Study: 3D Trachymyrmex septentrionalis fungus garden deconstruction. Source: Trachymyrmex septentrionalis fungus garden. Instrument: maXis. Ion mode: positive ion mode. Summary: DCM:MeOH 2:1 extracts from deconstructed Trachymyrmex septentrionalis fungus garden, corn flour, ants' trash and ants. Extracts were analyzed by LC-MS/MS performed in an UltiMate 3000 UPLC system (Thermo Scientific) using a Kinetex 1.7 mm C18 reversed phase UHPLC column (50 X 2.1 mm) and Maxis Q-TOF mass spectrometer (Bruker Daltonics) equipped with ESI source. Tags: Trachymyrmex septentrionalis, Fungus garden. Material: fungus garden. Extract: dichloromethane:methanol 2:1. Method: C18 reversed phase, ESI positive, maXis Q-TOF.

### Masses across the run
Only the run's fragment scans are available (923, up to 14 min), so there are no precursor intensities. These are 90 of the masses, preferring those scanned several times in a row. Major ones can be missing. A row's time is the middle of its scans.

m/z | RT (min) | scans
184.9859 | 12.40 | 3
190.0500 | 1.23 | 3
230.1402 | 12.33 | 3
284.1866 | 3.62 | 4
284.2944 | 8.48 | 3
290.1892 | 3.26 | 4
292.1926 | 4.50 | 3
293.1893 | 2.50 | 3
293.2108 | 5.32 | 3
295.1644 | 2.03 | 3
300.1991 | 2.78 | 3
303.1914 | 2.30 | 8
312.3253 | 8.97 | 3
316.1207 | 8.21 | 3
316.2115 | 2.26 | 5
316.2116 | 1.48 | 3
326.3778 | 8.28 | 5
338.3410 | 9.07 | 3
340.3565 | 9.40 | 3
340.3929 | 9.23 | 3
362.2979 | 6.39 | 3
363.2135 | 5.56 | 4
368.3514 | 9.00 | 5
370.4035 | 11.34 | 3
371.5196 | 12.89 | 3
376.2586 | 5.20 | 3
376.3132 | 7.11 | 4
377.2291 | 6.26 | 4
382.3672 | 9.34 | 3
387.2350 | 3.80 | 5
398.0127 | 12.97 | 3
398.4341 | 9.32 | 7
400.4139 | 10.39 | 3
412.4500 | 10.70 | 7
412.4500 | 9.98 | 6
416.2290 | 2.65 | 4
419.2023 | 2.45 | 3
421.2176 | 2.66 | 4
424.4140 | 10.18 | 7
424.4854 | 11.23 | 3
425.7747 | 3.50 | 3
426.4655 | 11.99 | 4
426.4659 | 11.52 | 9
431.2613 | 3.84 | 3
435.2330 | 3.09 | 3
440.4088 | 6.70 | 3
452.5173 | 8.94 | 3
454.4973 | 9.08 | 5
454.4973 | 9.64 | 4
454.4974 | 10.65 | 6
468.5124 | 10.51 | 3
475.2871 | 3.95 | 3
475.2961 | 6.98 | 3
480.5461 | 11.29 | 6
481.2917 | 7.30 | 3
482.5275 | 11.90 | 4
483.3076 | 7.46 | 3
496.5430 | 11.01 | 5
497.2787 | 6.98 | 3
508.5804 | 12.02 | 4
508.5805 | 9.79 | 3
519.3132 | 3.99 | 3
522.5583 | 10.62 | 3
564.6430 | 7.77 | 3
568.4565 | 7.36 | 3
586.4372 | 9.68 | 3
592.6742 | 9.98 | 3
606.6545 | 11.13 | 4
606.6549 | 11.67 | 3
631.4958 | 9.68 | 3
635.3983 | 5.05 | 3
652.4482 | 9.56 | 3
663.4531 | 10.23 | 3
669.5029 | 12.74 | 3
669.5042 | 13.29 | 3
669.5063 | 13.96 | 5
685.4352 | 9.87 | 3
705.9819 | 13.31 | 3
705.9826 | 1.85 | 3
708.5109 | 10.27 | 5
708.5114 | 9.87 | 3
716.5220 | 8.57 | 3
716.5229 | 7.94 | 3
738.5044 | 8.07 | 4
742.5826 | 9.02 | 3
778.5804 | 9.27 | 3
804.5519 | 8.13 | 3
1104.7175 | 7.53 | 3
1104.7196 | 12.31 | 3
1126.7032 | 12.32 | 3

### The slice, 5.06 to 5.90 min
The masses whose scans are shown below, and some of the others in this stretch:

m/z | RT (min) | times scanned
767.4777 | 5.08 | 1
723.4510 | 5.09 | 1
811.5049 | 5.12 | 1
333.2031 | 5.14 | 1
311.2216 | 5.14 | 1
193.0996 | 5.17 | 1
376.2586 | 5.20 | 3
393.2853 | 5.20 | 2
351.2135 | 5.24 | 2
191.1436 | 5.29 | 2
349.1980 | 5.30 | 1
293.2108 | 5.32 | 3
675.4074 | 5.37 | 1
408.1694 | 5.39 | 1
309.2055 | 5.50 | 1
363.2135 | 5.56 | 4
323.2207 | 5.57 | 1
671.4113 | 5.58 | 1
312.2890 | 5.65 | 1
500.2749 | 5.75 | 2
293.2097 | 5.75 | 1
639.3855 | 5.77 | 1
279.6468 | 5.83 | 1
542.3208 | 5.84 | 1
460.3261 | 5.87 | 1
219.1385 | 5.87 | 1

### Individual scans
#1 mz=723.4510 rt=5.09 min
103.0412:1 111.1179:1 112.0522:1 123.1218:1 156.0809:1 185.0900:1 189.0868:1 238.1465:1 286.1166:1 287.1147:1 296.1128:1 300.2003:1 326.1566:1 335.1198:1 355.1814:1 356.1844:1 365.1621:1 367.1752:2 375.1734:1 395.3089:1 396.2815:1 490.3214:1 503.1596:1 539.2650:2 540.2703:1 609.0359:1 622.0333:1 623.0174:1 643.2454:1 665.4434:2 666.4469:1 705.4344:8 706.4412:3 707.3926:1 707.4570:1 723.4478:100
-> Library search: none. Formula: undetermined. Fragments with one fitting formula: 156.0809 C11H10N+, 111.1179 C8H15+.

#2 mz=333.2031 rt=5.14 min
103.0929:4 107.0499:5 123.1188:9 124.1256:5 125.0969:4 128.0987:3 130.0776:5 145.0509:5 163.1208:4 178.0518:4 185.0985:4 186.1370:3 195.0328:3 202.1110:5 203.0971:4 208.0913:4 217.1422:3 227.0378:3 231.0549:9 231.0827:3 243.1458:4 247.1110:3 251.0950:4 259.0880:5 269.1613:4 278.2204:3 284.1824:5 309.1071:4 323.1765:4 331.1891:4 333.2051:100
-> Composition C18H30NaO4+; not identified further. This ion alone may not settle the call.

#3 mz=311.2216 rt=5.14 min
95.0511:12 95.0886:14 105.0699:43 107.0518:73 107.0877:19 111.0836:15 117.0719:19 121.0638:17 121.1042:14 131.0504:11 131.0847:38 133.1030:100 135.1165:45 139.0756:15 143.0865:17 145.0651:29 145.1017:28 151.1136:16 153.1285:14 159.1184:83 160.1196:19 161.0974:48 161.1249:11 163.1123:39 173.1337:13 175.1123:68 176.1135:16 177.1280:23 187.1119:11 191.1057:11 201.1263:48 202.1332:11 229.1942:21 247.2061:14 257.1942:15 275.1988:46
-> Composition C18H31O4+; not identified further. This ion alone may not settle the call.

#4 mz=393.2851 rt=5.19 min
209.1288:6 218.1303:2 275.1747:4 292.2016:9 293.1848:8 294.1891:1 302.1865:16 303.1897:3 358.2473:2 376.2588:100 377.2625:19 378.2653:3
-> [M+NH4]+ of C21H33N3O3; best candidate, uncertain: CC(C)(C)C(=O)Nc1cc(NC(=O)C(C)(C)C)cc(NC(=O)C(C)(C)C)c1. Class: Benzene and substituted derivatives.
Annotated peaks: 209.1288 C11H17N2O2+; 292.2016 C16H26N3O2+; 376.2588 C21H34N3O3+ (NH3 lost)
Candidates for C21H33N3O3 [M+NH4]+, with the chance of each: 67% CC(C)(C)C(=O)Nc1cc(NC(=O)C(C)(C)C)cc(NC(=O)C(C)(C)C)c1; 5% N-[3,5-bis(2-methylbutanoylamino)phenyl]-2-methylbutanamide, CCC(C)C(=O)Nc1cc(NC(=O)C(C)CC)cc(NC(=O)C(C)CC)c1; 28% not listed

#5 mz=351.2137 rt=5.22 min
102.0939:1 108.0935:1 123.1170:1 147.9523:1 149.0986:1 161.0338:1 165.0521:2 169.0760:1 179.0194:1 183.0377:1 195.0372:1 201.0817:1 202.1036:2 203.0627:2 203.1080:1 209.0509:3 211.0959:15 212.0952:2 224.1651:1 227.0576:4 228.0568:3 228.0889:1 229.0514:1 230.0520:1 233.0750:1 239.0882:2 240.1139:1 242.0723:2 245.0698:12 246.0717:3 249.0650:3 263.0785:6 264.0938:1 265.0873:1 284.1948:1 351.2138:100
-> A weak lead: FA 18:2;O3, C18H32O5, [M+Na]+.

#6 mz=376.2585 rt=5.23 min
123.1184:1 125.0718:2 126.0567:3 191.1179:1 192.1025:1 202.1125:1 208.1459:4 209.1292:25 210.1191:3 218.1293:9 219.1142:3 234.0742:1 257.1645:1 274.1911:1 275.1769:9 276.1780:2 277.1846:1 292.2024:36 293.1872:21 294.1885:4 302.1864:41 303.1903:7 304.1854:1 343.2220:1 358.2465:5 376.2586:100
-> Comes out with scan 4, and together they fit one molecule, C21H33N3O3, as [M+NH4]+ there and [M+H]+ here. [M+H]+ of C21H33N3O3, probably CC(C)(C)C(=O)Nc1cc(NC(=O)C(C)(C)C)cc(NC(=O)C(C)(C)C)c1. Class: Benzene and substituted derivatives.
Annotated peaks: 125.0718 C6H9N2O+; 208.1459 C11H18N3O+; 209.1292 C11H17N2O2+; 218.1293 C12H16N3O+; 219.1142 C12H15N2O2+; 275.1769 C16H23N2O2+ (piece *c1cc(NC(=O)C(C)(C)C)cc(NC(=O)C(C)(C)C)c1); 292.2024 C16H26N3O2+ (piece *Nc1cc(NC(=O)C(C)(C)C)cc(NC(=O)C(C)(C)C)c1); 293.1872 C16H25N2O3+ (C5H9N lost); 302.1864 C17H24N3O2+ (C4H10O lost); 376.2586 C21H34N3O3+ precursor
Candidates for C21H33N3O3 [M+H]+, with the chance of each: 70% CC(C)(C)C(=O)Nc1cc(NC(=O)C(C)(C)C)cc(NC(=O)C(C)(C)C)c1; 30% not listed

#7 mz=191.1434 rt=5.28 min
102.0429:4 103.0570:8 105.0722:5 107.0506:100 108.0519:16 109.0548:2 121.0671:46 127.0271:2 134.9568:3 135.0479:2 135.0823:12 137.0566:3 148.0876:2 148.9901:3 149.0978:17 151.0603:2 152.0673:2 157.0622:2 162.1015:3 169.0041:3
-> Tentative composition C13H19O+. The call may need more than this one scan.
Annotated peaks: 107.0506 C7H7O+ (C6H12 lost)

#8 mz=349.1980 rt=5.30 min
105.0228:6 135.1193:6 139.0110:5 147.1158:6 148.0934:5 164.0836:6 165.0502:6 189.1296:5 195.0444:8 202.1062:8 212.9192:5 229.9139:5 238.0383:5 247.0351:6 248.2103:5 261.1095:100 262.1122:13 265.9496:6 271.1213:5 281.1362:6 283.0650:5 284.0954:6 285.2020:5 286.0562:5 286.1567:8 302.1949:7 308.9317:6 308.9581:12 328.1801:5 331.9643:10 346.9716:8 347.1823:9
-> Tentative composition C18H30NaO5+. This ion alone may not settle the call.
Annotated peaks: 261.1095 C13H18NaO4+ (C5H12O lost); 281.1362 C13H22NaO5+ (C5H8 lost)

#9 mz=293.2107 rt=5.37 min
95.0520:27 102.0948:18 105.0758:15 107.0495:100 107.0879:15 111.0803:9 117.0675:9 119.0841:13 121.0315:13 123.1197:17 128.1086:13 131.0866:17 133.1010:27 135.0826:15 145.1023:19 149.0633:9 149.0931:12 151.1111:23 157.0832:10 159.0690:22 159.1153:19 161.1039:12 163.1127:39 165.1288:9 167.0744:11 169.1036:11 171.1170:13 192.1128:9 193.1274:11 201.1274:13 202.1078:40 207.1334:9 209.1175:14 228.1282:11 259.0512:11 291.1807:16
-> C18H29O3+; most likely C18H28O3 as [M+H]+. No structure assigned. Some main peaks are unassigned, so the spectrum may be mixed.

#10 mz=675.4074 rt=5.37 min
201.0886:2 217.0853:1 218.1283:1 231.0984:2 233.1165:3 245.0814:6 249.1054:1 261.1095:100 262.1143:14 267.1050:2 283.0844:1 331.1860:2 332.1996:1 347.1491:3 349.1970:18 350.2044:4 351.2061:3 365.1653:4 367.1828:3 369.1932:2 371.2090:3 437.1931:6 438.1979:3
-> Tentative composition C36H60NaO10+.
Annotated peaks: 245.0814 C14H13O4+; 261.1095 C13H18NaO4+; 349.1970 C27H25+

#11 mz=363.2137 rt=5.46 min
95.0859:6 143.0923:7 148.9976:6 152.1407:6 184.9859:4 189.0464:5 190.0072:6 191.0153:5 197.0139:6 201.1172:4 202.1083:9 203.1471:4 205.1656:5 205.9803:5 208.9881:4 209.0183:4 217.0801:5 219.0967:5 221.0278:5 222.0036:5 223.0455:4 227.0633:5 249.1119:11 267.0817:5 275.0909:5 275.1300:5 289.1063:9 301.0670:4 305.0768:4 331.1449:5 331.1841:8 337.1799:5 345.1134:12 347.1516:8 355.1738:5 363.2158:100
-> Tentative composition C19H32NaO5+. This scan alone may not settle the call.

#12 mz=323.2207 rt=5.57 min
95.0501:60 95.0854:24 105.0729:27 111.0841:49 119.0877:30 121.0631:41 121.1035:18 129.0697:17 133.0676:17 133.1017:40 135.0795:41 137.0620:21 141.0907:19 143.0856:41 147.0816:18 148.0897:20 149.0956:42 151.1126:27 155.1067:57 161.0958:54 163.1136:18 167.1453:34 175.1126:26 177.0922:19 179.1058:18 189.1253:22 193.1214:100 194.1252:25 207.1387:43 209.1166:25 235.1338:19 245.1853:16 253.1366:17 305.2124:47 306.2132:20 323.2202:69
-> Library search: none. Formula: undetermined. Neutral losses: H2O to 305.2124. Fragments with one fitting formula: 151.1126 C10H15O+, 133.1017 C10H13+, 95.0854 C7H11+, 95.0501 C6H7O+.

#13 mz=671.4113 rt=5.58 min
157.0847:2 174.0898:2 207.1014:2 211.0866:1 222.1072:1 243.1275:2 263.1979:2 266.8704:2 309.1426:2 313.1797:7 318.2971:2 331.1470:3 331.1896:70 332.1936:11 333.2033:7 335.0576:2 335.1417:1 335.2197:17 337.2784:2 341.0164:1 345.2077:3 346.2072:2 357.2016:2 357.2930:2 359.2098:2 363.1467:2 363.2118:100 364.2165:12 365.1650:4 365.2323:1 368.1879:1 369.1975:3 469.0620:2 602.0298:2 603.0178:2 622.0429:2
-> Tentative composition C37H60NaO9+.
Annotated peaks: 333.2033 C18H30NaO4+; 335.2197 C18H32NaO4+

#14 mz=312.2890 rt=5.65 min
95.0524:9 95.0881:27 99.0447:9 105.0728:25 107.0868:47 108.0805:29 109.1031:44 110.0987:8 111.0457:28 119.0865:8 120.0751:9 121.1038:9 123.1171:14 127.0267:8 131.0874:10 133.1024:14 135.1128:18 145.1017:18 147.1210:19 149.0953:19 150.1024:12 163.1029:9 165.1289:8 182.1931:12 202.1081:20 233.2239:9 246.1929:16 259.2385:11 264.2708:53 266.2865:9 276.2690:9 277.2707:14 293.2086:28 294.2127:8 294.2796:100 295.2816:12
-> Composition C19H38NO2+; not identified further.

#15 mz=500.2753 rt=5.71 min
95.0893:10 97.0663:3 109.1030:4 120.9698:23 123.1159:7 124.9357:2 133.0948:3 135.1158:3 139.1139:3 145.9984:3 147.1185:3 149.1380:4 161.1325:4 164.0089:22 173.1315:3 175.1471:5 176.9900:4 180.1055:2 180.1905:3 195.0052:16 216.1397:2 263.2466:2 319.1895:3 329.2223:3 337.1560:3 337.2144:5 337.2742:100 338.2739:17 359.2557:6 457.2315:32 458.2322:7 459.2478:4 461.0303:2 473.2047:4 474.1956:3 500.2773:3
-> Probably LPE 18:2, C23H44NO7P, as [M+Na]+.
Annotated peaks: 120.9698 C2H2O4P+; 161.1325 C12H17+; 164.0089 C2H8NNaO4P+; 359.2557 C21H36NaO3+; 457.2315 C21H39NaO7P+ (C2H5N lost); 500.2773 C23H44NNaO7P+ precursor

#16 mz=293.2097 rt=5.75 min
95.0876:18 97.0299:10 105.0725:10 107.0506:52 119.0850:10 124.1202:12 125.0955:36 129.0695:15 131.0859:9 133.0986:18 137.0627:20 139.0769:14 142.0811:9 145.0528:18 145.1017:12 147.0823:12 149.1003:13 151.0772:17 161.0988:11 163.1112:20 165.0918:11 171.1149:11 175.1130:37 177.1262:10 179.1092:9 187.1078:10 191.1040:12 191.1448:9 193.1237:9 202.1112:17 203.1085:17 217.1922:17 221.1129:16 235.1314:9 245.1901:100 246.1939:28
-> Tentative composition C18H29O3+.
Annotated peaks: 107.0506 C7H7O+; 119.0850 C9H11+; 125.0955 C8H13O+; 129.0695 C10H9+; 131.0859 C10H11+; 139.0769 C8H11O2+; 145.1017 C11H13+; 163.1112 C11H15O+; 165.0918 C10H13O2+; 175.1130 C12H15O+; 191.1448 C13H19O+; 193.1237 C12H17O2+; 245.1901 C17H25O+ (CH4O2 lost)

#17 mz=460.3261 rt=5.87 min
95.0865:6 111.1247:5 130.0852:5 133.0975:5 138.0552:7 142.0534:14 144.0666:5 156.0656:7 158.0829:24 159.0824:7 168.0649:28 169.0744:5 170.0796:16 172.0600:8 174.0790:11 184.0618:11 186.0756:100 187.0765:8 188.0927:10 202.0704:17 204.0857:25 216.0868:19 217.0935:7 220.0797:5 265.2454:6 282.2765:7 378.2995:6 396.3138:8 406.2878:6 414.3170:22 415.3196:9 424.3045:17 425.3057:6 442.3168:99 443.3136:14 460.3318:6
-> Composition C24H46NO7+; not identified further.
Annotated peaks: 95.0865 C7H11+; 138.0552 C7H8NO2+; 144.0666 C6H10NO3+; 156.0656 C7H10NO3+; 172.0600 C7H10NO4+; 184.0618 C8H10NO4+; 186.0756 C8H12NO4+; 188.0927 C8H14NO4+; 202.0704 C8H12NO5+; 216.0868 C9H14NO5+; 396.3138 C23H42NO4+ (CH2O2 + H2O lost); 424.3045 C24H42NO5+ (2 H2O lost); 442.3168 C24H44NO6+ (H2O lost); 460.3318 C24H46NO7+ precursor

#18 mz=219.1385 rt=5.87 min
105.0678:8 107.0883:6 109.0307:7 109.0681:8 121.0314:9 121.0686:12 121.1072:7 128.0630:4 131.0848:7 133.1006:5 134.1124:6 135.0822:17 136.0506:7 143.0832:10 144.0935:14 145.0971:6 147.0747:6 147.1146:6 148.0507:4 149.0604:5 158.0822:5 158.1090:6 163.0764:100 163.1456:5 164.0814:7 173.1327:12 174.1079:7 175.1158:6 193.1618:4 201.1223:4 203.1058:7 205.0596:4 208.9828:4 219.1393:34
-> C14H19O2+; most likely C14H18O2 as [M+H]+. No structure assigned.
Annotated peaks: 133.1006 C10H13+ (C4H6O2 lost); 144.0935 C11H12+•; 149.0604 C9H9O2+ (C5H10 lost); 163.0764 C10H11O2+ (C4H8 lost); 173.1327 C13H17+ (CH2O2 lost); 219.1393 C14H19O2+ precursor

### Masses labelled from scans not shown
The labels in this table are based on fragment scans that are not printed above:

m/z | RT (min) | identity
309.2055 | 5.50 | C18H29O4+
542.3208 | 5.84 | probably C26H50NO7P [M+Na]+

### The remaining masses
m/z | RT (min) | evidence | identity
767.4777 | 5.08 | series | likely a PEG-type polymer or detergent, one of a series 44.026 Da apart in neutral mass
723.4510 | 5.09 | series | likely a PEG-type polymer or detergent, one of a series 44.026 Da apart in neutral mass
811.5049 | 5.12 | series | likely a PEG-type polymer or detergent, one of a series 44.026 Da apart in neutral mass
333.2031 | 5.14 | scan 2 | probably C18H30NaO4+
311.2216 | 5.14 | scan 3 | probably C18H31O4+
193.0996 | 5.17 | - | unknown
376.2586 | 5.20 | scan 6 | likely CC(C)(C)C(=O)Nc1cc(NC(=O)C(C)(C)C)cc(NC(=O)C(C)(C)C)c1, C21H33N3O3 [M+H]+, usually a lab contaminant
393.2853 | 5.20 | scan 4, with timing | probably [M+NH4]+ of the molecule that gives 376.2586 (C21H33N3O3), usually a lab contaminant
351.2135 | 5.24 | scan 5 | tentatively FA 18:2;O3, C18H32O5 [M+Na]+
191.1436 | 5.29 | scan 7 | tentatively C13H19O+
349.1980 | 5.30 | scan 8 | tentatively C18H30NaO5+
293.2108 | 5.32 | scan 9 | probably C18H28O3 [M+H]+ (the spectrum may be mixed)
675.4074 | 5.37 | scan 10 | tentatively C36H60NaO10+
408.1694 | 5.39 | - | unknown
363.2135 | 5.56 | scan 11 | tentatively C19H32NaO5+
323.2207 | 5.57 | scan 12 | unknown
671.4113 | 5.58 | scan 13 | tentatively C37H60NaO9+
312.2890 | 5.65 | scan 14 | probably C19H38NO2+
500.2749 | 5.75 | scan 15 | likely LPE 18:2, C23H44NO7P [M+Na]+
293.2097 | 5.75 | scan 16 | tentatively C18H29O3+
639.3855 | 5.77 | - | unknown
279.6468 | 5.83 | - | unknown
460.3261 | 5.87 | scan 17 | C24H46NO7+
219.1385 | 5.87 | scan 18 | probably C14H18O2 [M+H]+

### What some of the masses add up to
- At 5.20 min, 2 masses probably come from one molecule, likely CC(C)(C)C(=O)Nc1cc(NC(=O)C(C)(C)C)cc(NC(=O)C(C)(C)C)c1 (C21H33N3O3), usually a lab contaminant: 376.2586 [M+H]+ and 393.2853 [M+NH4]+.